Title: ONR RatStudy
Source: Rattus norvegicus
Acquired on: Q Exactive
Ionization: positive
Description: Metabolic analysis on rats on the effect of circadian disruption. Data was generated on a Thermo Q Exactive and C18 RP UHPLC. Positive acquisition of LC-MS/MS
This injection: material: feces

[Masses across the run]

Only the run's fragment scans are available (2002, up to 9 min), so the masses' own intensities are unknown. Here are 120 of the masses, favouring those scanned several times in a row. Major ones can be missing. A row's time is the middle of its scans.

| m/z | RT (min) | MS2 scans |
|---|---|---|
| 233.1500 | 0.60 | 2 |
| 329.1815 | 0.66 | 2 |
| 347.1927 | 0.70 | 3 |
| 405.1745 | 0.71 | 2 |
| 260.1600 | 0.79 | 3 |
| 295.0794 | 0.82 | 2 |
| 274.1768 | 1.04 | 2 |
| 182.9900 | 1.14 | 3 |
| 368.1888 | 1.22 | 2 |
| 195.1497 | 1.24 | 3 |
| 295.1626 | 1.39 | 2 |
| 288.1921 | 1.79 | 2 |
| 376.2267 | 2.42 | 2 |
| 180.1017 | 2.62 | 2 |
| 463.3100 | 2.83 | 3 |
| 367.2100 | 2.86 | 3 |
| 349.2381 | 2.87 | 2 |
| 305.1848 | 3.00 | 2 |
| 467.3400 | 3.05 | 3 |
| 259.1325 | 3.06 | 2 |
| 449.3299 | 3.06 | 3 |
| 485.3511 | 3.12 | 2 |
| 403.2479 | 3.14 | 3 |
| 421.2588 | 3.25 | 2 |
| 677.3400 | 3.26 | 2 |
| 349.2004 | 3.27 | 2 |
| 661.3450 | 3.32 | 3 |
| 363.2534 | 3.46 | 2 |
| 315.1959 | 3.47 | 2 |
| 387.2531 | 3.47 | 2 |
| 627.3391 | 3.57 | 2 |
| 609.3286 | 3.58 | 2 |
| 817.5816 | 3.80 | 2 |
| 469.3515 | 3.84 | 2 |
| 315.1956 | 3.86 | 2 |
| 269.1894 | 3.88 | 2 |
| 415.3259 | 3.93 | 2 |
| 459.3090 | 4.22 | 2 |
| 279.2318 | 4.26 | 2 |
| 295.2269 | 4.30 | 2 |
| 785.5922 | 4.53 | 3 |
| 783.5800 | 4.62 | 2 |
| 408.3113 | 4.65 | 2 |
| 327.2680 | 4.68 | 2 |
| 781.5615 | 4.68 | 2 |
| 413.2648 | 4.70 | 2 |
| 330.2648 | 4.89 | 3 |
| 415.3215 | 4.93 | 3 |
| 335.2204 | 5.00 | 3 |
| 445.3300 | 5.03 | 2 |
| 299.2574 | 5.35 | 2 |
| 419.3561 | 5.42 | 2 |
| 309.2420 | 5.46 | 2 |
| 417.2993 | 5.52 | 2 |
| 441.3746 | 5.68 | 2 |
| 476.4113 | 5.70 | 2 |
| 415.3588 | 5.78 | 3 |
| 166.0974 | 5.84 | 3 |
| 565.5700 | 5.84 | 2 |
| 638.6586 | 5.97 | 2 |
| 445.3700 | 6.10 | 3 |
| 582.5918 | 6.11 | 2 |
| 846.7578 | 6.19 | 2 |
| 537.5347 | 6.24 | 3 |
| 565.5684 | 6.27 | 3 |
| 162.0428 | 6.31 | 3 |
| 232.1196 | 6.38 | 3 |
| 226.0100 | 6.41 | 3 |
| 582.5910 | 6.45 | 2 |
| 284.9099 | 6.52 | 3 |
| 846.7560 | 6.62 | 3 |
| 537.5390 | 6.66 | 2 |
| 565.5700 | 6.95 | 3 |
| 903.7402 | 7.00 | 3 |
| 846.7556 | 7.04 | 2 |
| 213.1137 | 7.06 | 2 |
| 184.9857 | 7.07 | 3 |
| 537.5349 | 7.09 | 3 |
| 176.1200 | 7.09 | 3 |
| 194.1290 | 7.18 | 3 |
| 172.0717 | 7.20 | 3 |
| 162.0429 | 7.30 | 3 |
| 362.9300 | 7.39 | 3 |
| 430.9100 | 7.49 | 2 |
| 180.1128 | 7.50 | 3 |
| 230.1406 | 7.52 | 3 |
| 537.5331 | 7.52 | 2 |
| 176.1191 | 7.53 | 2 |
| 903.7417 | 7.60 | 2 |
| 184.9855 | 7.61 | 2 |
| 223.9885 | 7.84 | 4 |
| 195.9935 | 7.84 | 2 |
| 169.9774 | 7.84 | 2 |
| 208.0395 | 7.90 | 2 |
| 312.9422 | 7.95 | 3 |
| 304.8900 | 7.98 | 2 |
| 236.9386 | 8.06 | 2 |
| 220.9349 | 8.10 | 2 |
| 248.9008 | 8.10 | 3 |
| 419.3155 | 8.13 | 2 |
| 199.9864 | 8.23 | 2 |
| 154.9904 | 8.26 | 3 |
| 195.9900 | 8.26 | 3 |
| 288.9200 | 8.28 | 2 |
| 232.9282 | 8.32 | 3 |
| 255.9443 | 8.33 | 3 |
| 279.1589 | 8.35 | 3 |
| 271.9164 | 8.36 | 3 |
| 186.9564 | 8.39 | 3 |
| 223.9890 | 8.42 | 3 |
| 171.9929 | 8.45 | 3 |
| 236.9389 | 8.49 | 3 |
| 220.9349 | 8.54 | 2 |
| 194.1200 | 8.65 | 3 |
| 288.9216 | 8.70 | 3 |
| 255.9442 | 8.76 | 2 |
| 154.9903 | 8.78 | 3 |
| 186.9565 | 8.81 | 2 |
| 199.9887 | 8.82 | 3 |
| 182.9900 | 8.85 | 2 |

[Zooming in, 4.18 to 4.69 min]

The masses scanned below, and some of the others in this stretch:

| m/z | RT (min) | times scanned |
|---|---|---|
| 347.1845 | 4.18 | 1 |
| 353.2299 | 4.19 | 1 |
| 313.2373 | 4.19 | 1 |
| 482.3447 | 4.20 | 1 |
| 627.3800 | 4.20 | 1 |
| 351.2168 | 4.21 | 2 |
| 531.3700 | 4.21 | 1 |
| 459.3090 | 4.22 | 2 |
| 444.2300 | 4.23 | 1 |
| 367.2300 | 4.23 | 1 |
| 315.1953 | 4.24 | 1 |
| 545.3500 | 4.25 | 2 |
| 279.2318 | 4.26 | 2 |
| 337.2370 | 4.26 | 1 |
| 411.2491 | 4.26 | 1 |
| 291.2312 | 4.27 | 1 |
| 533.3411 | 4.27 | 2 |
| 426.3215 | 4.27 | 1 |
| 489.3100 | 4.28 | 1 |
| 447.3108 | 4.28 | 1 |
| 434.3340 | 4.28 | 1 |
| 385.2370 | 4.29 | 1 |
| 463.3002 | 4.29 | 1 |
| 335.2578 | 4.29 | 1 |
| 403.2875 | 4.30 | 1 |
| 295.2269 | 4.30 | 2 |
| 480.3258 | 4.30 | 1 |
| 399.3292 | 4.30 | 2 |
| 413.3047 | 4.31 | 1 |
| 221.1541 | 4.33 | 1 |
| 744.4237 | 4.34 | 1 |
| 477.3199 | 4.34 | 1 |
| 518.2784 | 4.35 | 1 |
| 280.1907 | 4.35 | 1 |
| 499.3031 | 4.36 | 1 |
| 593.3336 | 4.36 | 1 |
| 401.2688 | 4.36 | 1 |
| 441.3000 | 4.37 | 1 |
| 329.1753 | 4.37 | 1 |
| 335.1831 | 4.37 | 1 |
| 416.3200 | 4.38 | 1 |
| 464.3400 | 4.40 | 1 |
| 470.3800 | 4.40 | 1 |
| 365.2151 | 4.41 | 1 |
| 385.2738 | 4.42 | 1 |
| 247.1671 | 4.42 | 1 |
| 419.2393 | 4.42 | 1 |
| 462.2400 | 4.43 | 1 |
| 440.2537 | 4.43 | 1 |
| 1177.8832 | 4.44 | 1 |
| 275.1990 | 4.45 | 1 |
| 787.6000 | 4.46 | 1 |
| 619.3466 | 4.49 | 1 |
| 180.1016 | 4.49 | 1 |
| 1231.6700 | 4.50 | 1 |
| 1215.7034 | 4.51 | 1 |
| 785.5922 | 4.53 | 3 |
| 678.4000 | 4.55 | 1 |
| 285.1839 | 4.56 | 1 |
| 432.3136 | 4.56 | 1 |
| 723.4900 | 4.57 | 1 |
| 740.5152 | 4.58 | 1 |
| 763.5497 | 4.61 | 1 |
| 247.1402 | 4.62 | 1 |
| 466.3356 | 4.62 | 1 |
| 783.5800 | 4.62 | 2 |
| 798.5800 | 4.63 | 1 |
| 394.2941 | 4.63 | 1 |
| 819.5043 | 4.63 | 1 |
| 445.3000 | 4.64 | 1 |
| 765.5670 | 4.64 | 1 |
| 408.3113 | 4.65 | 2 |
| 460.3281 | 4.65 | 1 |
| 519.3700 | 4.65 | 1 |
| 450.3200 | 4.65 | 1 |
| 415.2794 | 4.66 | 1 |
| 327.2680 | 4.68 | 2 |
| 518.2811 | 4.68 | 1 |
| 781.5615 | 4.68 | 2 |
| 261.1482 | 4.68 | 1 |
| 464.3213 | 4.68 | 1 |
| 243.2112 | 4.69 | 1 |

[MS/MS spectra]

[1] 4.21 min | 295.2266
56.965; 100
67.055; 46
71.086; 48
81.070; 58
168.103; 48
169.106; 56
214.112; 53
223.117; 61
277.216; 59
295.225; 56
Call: Precursor loses H2O to 277.216. Small ions: 81.070 C6H9+, 71.086 C5H11+, 67.055 C5H7+.

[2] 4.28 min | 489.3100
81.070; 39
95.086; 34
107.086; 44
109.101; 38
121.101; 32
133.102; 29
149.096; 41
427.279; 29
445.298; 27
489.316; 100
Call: Ranked ion formulas (unconfirmed): C31H41N2O3+ 0.10. Small ions: 149.096 C10H13O+, 109.101 C8H13+, 107.086 C8H11+, 95.086 C7H11+, 81.070 C6H9+.

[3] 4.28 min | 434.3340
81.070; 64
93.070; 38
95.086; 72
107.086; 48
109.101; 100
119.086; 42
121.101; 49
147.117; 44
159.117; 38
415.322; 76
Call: Best ion formula, uncertain: C27H45O4+. What was isolated is the M+1 isotope of that ion. Estimated probability 0.89.

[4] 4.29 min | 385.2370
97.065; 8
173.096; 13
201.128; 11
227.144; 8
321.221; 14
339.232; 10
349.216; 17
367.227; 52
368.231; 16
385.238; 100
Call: The ion is C24H33O4+. Estimated probability 0.99.
Fragment ions:
- 97.065 C6H9O+
- 173.096 C12H13O+
- 201.128 C14H17O+ (loss of C10H16O3)
- 227.144 C16H19O+ (loss of C8H14O3)
- 321.221 C23H29O+ (loss of CH2O2 + H2O)
- 339.232 C23H31O2+ (loss of CH2O2)
- 349.216 C24H29O2+ (loss of 2 H2O)
- 367.227 C24H31O3+ (loss of H2O)
- 385.238 precursor
Structure candidates for C24H32O4 [M+H]+, most likely first:
- CC12CCC(=O)C=C1C1CC1C1C2CCC2(C)C1C1CC1C2(O)CCC(=O)O 0.15
- CC12CCC(=O)C=C1C=CC1C2CCC2(C)C1C1CCC1C2(O)CCC(=O)O 0.09
- CC(C=CC(=O)O)C1CCC2C3C=CC4=CC(=O)CCC4(C)C3CC(O)C12C (in silico) 0.04
- CC12CCC(=O)CC1(O)C1CC1C1C2CCC2(C)C1C1CC1C21CCC(=O)O1 0.04
- CC(=O)C1(CCC(=O)O)CCC2C3C=CC4=CC(=O)CCC4(C)C3CCC21C 0.03
- other 0.65

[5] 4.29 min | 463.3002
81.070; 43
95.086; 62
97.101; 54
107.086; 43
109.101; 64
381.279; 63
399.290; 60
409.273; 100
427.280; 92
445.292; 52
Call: Precursor loses 2 H2O to 427.280. Small ions: 109.101 C8H13+, 107.086 C8H11+, 97.101 C7H13+, 95.086 C7H11+, 81.070 C6H9+.

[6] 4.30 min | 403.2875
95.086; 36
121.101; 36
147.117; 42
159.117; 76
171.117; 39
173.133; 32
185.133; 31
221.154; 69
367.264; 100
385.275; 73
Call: Small ions: 173.133 C13H17+, 171.117 C13H15+, 159.117 C12H15+, 147.117 C11H15+, 95.086 C7H11+.

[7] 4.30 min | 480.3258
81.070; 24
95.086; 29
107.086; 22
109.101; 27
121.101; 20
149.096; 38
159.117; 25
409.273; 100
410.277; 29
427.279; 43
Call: Small ions: 159.117 C12H15+, 109.101 C8H13+, 107.086 C8H11+, 95.086 C7H11+, 81.070 C6H9+.

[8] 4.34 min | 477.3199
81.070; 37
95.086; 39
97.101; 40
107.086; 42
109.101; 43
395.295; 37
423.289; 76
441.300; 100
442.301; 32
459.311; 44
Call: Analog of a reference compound (CC(CCC(=O)O)C1CCC2C3C(=O)C(O)C4CC(O)CCC4(C)C3CCC12C); mass difference +70.0419, +C4H6O. Formula C28H44O6, [M+H]+. Treat the relationship as a lead only.
Fragment ions:
- 81.070 C6H9+
- 95.086 C7H11+
- 107.086 C8H11+
- 109.101 C8H13+
- 395.295 C27H39O2+
- 423.289 C28H39O3+ (loss of 3 H2O)
- 441.300 C28H41O4+ (loss of 2 H2O)
- 459.311 C28H43O5+ (loss of H2O)

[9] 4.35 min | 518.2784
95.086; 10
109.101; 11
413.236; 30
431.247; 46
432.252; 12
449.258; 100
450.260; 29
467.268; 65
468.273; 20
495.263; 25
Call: Ranked ion formulas (unconfirmed): C25H44NO8S+ 0.37. Small ions: 109.101 C8H13+, 95.086 C7H11+.

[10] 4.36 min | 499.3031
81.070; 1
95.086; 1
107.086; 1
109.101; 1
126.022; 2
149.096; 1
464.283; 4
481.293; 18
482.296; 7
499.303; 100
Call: Elutes with scan 8, and together they fit one molecule, C28H44O6, as [M+H]+ there and [M+Na]+ here. So this ion is probably C28H44NaO6+.
Fragment ions:
- 81.070 C6H9+
- 95.086 C7H11+
- 107.086 C8H11+
- 109.101 C8H13+
- 149.096 C10H13O+
- 481.293 C28H42NaO5+ (loss of H2O)
- 499.303 precursor

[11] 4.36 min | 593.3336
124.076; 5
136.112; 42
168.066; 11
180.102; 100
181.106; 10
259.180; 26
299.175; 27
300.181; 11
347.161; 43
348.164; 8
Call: Tentatively Urobilinogen, CCC1=C(C)C(Cc2[nH]c(Cc3[nH]c(CC4NC(=O)C(C)=C4CC)c(C)c3CCC(=O)O)c(CCC(=O)O)c2C)NC1=O (C33H44N4O6, [M+H]+). Estimated probability 0.61. Likely class: Tetrapyrroles and derivatives.
Fragment ions:
- 124.076 C7H10NO+
- 136.112 C9H14N+
- 168.066 C8H10NO3+
- 180.102 C10H14NO2+
- 259.180 C16H23N2O+
- 299.175 C18H23N2O2+
- 347.161 C18H23N2O5+
Structure candidates for C33H44N4O6 [M+H]+, most likely first:
- Urobilinogen, CCC1=C(C)C(Cc2[nH]c(Cc3[nH]c(CC4NC(=O)C(C)=C4CC)c(C)c3CCC(=O)O)c(CCC(=O)O)c2C)NC1=O 0.61
- CCC1=C(C)C(Cc2[nH]c(Cc3[nH]c(CC4NC(=O)C(CC)=C4C)c(C)c3CCC(=O)O)c(CCC(=O)O)c2C)NC1=O 0.08
- other 0.31

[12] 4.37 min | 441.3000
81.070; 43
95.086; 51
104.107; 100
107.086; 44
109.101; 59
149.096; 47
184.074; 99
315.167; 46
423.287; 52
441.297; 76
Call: Elutes with scan 8, and together they fit one molecule, C28H44O6, as [M+H]+ there and [M+H-2H2O]+ here. From this scan alone: Small ions: 109.101 C8H13+, 107.086 C8H11+, 104.107 C5H14NO+, 95.086 C7H11+, 81.070 C6H9+.

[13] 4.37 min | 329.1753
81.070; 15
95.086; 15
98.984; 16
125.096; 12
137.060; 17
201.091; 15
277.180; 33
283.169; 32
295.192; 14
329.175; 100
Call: C20H25O4+; most likely C20H24O4 as [M+H]+. No structure assigned. Estimated probability 0.82.
Fragment ions:
- 81.070 C6H9+
- 95.086 C7H11+
- 125.096 C8H13O+
- 137.060 C8H9O2+ (loss of C12H16O2)
- 201.091 C13H13O2+ (loss of C7H12O2)
- 283.169 C19H23O2+ (loss of CH2O2)
- 329.175 precursor
Structure candidates for C20H24O4 [M+H]+, most likely first:
- CC1(C(=O)O)CCCC2(C)C3=C(CCC12)C(=O)c1occc1CC3 0.09
- CC1OC(=O)c2cc3c(cc21)CCC1C(C)(C(=O)O)CCCC31C 0.04
- other 0.87

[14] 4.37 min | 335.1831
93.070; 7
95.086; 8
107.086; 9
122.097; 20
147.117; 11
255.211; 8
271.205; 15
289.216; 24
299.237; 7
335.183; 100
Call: Small ions: 147.117 C11H15+, 122.097 C8H12N+, 107.086 C8H11+, 95.086 C7H11+, 93.070 C7H9+.

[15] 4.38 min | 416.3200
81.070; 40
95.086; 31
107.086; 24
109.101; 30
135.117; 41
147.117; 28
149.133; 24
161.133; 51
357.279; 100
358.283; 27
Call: Small ions: 161.133 C12H17+, 149.133 C11H17+, 147.117 C11H15+, 135.117 C10H15+, 109.101 C8H13+, 107.086 C8H11+, 95.086 C7H11+, 81.070 C6H9+.

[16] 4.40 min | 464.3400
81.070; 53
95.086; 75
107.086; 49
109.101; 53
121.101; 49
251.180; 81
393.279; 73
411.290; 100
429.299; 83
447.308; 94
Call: Small ions: 109.101 C8H13+, 107.086 C8H11+, 95.086 C7H11+, 81.070 C6H9+.

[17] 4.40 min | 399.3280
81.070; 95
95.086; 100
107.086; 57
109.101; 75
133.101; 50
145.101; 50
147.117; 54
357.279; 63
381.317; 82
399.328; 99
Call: Best ion formula, uncertain: C27H43O2+. Estimated probability 0.80.
Fragment ions:
- 81.070 C6H9+
- 95.086 C7H11+
- 107.086 C8H11+
- 109.101 C8H13+
- 145.101 C11H13+
- 147.117 C11H15+
- 357.279 C24H37O2+ (loss of C3H6)
- 381.317 C27H41O+ (loss of H2O)
- 399.328 precursor

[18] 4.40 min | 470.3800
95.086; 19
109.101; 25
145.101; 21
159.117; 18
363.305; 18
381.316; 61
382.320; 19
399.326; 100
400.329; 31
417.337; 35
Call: Small ions: 159.117 C12H15+, 145.101 C11H13+, 109.101 C8H13+, 95.086 C7H11+.

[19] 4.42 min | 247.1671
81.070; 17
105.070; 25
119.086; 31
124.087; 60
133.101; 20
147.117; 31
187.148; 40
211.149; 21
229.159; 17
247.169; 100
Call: Possibly a dimer of the ion at 124.087. Small ions: 81.070 C6H9+.

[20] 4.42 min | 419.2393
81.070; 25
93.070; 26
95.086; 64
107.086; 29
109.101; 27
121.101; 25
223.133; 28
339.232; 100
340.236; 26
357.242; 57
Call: Small ions: 109.101 C8H13+, 107.086 C8H11+, 95.086 C7H11+, 93.070 C7H9+, 81.070 C6H9+.

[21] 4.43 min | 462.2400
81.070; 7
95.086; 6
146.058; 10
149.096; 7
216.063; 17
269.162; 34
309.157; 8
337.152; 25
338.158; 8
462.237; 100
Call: Small ions: 95.086 C7H11+, 81.070 C6H9+.

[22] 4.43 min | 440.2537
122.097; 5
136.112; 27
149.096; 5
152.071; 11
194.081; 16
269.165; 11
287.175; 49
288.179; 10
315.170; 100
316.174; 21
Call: Best ion formula, uncertain: C25H34N3O4+. The call may need more than this one scan. Estimated probability 0.50.
Fragment ions:
- 122.097 C8H12N+
- 136.112 C9H14N+
- 149.096 C10H13O+
- 152.071 C8H10NO2+
- 194.081 C10H12NO3+
- 269.165 C17H21N2O+ (loss of C8H13NO3)
- 287.175 C17H23N2O2+ (loss of C8H11NO2)
- 315.170 C18H23N2O3+ (loss of C7H11NO)

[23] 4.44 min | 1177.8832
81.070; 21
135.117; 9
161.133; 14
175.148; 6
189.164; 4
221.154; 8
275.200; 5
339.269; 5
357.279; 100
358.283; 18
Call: Small ions: 161.133 C12H17+, 135.117 C10H15+, 81.070 C6H9+.

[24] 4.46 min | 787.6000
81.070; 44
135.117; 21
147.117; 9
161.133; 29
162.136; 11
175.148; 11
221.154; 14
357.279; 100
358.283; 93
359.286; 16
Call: The ion is C48H81O8+. What was isolated is the M+2 isotope of that ion. Estimated probability 0.92.

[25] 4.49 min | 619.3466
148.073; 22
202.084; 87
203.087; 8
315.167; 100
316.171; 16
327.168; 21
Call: Likely Stercobilinogen, CCC1C(=O)NC(Cc2[nH]c(Cc3[nH]c(CC4NC(=O)C(C)C4CC)c(C)c3CCC(=O)O)c(CCC(=O)O)c2C)C1C (C33H48N4O6, [M+Na]+). Estimated probability 0.77.
Fragment ions:
- 148.073 C7H11NNaO+
- 202.084 C10H13NNaO2+
Structure candidates for C33H48N4O6 [M+Na]+, most likely first:
- Stercobilinogen, CCC1C(=O)NC(Cc2[nH]c(Cc3[nH]c(CC4NC(=O)C(C)C4CC)c(C)c3CCC(=O)O)c(CCC(=O)O)c2C)C1C 0.77
- other 0.23

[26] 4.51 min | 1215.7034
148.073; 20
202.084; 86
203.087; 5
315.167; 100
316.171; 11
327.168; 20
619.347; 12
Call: Elutes with scan 25, and the two masses fit one molecule, C33H48N4O6, as [M+Na]+ there and [2M+Na]+ here. The ion is then C66H96N8NaO12+.
Fragment ions:
- 148.073 C7H11NNaO+

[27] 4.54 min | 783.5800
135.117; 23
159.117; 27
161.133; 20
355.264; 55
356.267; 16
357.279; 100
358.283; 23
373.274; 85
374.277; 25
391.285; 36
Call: Best ion formula, uncertain: C48H79O8+. Estimated probability 0.59.
Fragment ions:
- 135.117 C10H15+
- 159.117 C12H15+
- 161.133 C12H17+
- 355.264 C24H35O2+
- 357.279 C24H37O2+
- 373.274 C24H37O3+
- 391.285 C24H39O4+
Structure candidates for C48H78O8 [M+H]+, most likely first:
- CC(CCC(=O)OC1CCC2(C)C(C1)CC(O)C1C2CC(O)C2(C)C(C(C)CCC(=O)O)CCC12)C1CCC2C3CCC4CC(O)CCC4(C)C3CC(O)C12C 0.29
- CC(CCC(=O)O)C1CCC2C3C(O)CC4CC(OC(=O)CCC(C)C5CCC6C7C(O)CC8CC(O)CCC8(C)C7CC(O)C56C)CCC4(C)C3CCC12C 0.14
- CC(CCC(=O)OC1CCC2(C)C(C1)CC(O)C1C2CC(O)C2(C)C(C(C)CCC(=O)O)CCC12)C1CCC2C3C(O)CC4CC(O)CCC4(C)C3CCC12C 0.04
- other 0.53

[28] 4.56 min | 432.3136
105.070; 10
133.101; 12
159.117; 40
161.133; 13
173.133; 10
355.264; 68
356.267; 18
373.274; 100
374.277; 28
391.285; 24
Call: Ranked ion formulas (unconfirmed): C26H42NO4+ 0.18. Small ions: 173.133 C13H17+, 161.133 C12H17+, 159.117 C12H15+, 105.070 C8H9+.

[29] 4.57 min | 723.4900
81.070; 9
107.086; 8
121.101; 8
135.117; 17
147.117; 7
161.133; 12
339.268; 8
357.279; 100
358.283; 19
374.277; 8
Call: Small ions: 161.133 C12H17+, 147.117 C11H15+, 135.117 C10H15+, 107.086 C8H11+, 81.070 C6H9+.

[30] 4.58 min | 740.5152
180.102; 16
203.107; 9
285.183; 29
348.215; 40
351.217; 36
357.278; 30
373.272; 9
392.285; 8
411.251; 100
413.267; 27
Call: Not annotated.

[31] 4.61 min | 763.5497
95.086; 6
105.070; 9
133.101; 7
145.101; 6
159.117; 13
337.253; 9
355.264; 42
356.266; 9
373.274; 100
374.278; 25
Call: Best ion formula, uncertain: C48H75O7+. Another ion of the same compound would help confirm this. Estimated probability 0.51.
Fragment ions:
- 95.086 C7H11+
- 105.070 C8H9+
- 145.101 C11H13+
- 159.117 C12H15+
- 337.253 C24H33O+
- 355.264 C24H35O2+
- 373.274 C24H37O3+

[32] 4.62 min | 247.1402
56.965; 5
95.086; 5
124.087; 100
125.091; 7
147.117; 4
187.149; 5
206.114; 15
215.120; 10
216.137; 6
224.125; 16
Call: Best ion formula, uncertain: C9H19N4O4+. The call may need more than this one scan. Estimated probability 0.67.
Fragment ions:
- 95.086 C7H11+ (loss of C2H8N4O4)
- 124.087 C6H10N3+ (loss of C3H9NO4)
- 206.114 C7H16N3O4+ (loss of C2H3N)

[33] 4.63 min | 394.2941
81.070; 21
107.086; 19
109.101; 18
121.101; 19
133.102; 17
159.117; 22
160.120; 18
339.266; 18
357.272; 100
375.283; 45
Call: Small ions: 159.117 C12H15+, 109.101 C8H13+, 107.086 C8H11+, 81.070 C6H9+.

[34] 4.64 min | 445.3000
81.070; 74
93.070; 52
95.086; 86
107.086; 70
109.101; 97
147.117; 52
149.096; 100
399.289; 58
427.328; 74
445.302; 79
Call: Small ions: 147.117 C11H15+, 109.101 C8H13+, 107.086 C8H11+, 95.086 C7H11+, 93.070 C7H9+, 81.070 C6H9+.

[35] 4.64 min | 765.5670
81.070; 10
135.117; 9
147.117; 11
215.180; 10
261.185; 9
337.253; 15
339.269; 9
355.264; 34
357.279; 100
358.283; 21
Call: [M+H]+ of C48H76O7; a weak lead is CC(CCC(=O)OC1CCC2(C)C(C1)CC(O)C1C2CCC2(C)C(C(C)CCC(=O)O)CCC12)C1CCC2C3C(=O)CC4CC(O)CCC4(C)C3CCC12C or something close to it. Estimated probability 0.51. Likely class: Steroids and steroid derivatives. A better scan would help confirm this.
Fragment ions:
- 81.070 C6H9+
- 135.117 C10H15+
- 147.117 C11H15+
- 215.180 C16H23+
- 261.185 C17H25O2+
- 337.253 C24H33O+
- 339.269 C24H35O+
- 355.264 C24H35O2+
- 357.279 C24H37O2+
Structure candidates, most likely first:
- CC(CCC(=O)OC1CCC2(C)C(C1)CC(O)C1C2CCC2(C)C(C(C)CCC(=O)O)CCC12)C1CCC2C3C(=O)CC4CC(O)CCC4(C)C3CCC12C as [M+H]+ 0.22
- CC(CCC(=O)O)C1CCC2C3C(O)CC4CC(OC(=O)CCC(C)C5CCC6C7C(O)CC8CC(O)CCC8(C)C7CC(O)C56C)CCC4(C)C3CCC12C as [M+H-H2O]+ 0.07
- CC(CCC(=O)OC1CCC2(C)C(CCC3C2CC(O)C2(C)C(C(C)CCC(=O)O)CCC32)C1)C1CCC2C3CCC4CC(O)CCC4(C)C3CC(=O)C12C as [M+H]+ 0.04
- other 0.67

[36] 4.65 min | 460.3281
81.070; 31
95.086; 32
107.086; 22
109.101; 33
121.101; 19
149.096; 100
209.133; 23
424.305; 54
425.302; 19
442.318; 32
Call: Ranked ion formulas (unconfirmed): C24H46NO7+ 0.73. Top candidate: [M+H]+ of C24H45NO7. If C24H46NO7+: fragment formulas: 442.318 C24H44NO6+, 424.305 C24H42NO5+, 209.133 C16H17+, 149.096 C10H13O+, 109.101 C8H13+, 107.086 C8H11+, 95.086 C7H11+, 81.070 C6H9+. Precursor loses H2O to 442.318, 2 H2O to 424.305.

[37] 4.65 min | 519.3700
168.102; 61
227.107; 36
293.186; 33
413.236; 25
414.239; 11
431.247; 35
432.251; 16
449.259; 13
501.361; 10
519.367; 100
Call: Best ion formula, uncertain: C31H51O6+. A better scan would help confirm this. Much of the strong signal is not assigned to this ion.

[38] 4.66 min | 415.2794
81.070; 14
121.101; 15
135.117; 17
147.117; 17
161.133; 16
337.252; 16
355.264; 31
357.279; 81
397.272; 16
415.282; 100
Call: Likely ChenoDeoxyCholic acid, CC(CCC(=O)O)C1CCC2C3C(O)CC4CC(O)CCC4(C)C3CCC12C or a close isomer (C24H40O4, [M+Na]+). Estimated probability 0.84. Likely class: Steroids and steroid derivatives.
Fragment ions:
- 81.070 C6H9+
- 135.117 C10H15+
- 147.117 C11H15+
- 161.133 C12H17+
- 355.264 C24H35O2+
- 357.279 C24H37O2+
- 397.272 C24H38NaO3+ (loss of H2O)
- 415.282 precursor

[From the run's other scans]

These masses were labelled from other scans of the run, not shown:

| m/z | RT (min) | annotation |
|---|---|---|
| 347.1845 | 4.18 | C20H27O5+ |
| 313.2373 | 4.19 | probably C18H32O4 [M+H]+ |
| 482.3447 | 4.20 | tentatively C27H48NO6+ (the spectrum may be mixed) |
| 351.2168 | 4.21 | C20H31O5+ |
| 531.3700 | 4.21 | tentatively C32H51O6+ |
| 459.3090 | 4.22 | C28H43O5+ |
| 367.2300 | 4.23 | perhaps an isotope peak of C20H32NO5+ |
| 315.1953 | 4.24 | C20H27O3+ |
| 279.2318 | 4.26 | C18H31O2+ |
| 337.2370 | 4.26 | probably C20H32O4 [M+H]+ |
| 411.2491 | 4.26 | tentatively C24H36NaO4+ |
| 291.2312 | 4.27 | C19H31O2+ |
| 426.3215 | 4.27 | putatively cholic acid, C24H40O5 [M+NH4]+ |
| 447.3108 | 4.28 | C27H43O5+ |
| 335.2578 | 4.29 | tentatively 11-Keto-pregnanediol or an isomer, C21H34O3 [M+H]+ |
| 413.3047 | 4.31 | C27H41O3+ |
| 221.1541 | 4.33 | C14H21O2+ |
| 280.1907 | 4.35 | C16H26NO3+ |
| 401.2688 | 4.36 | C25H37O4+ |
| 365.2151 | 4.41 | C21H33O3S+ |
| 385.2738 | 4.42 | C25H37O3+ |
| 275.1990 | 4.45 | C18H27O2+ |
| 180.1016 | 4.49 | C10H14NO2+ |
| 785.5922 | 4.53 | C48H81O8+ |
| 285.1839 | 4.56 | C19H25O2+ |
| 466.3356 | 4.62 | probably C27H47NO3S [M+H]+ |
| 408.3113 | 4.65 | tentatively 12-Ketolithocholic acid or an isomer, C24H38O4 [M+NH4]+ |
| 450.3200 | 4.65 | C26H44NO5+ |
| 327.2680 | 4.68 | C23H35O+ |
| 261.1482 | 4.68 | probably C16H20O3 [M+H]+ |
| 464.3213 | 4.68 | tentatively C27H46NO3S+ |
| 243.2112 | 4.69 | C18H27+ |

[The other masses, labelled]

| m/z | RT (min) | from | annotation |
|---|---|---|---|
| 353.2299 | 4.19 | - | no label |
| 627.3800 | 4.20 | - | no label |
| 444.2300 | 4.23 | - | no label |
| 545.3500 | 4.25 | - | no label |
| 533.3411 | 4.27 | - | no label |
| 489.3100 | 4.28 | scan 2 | no label |
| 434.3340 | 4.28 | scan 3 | perhaps an isotope peak of C27H45O4+ |
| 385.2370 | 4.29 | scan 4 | C24H33O4+ |
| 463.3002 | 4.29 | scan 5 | no label |
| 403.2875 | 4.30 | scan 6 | no label |
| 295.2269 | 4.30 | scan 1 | no label |
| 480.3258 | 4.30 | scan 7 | no label |
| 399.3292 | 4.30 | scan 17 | tentatively C27H43O2+ |
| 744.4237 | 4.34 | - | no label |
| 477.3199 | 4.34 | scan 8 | probably C28H44O6 [M+H]+ |
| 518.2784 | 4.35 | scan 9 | no label |
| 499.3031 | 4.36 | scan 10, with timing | probably [M+Na]+ of the molecule that gives 477.3199 (C28H44O6) |
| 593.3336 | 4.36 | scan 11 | tentatively Urobilinogen, C33H44N4O6 [M+H]+ |
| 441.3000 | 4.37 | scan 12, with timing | probably [M+H-2H2O]+ of the molecule that gives 477.3199 (C28H44O6) |
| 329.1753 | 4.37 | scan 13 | probably C20H24O4 [M+H]+ |
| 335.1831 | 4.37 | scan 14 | no label |
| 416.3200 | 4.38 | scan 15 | no label |
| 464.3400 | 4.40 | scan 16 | no label |
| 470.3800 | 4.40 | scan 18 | no label |
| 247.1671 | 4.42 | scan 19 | no label |
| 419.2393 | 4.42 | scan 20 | no label |
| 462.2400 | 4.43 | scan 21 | no label |
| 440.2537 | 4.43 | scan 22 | tentatively C25H34N3O4+ |
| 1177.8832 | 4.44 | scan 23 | no label |
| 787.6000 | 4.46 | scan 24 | perhaps an isotope peak of C48H81O8+ |
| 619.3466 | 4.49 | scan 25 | likely Stercobilinogen, C33H48N4O6 [M+Na]+ |
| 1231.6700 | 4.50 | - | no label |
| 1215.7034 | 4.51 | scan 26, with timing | probably [2M+Na]+ of the molecule that gives 619.3466 (likely Stercobilinogen) |
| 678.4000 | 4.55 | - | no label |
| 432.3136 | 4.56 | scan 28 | no label |
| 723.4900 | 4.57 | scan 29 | no label |
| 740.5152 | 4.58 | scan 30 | no label |
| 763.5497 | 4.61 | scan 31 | tentatively C48H75O7+ |
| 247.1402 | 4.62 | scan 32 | tentatively C9H19N4O4+ |
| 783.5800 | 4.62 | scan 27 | tentatively C48H79O8+ |
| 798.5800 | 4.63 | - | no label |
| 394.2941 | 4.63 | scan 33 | no label |
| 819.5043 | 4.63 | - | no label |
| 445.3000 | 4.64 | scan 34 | no label |
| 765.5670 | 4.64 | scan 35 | tentatively CC(CCC(=O)OC1CCC2(C)C(C1)CC(O)C1C2CCC2(C)C(C(C)CCC(=O)O)CCC12)C1CCC2C3C(=O)CC4CC(O)CCC4(C)C3CCC12C or an isomer, C48H76O7 [M+H]+ |
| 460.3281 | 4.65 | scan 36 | no label |
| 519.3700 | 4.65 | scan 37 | tentatively C31H51O6+ (the spectrum may be mixed) |
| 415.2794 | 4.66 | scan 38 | likely ChenoDeoxyCholic acid or an isomer, C24H40O4 [M+Na]+ |
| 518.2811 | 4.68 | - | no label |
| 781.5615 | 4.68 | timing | probably [2M+H]+ of the molecule that gives 408.3113 (tentatively 12-Ketolithocholic acid or an isomer) |

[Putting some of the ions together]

- At 4.34 min, 3 masses probably come from one molecule, C28H44O6: 477.3199 [M+H]+, 499.3031 [M+Na]+ and 441.3000 [M+H-2H2O]+.
- At 4.49 min, 2 masses probably come from one molecule, likely Stercobilinogen (C33H48N4O6): 619.3466 [M+Na]+ and 1215.7034 [2M+Na]+.
- At 4.65 min, 2 masses probably come from one molecule, tentatively 12-Ketolithocholic acid or an isomer (C24H38O4): 408.3113 [M+NH4]+ and 781.5615 [2M+H]+.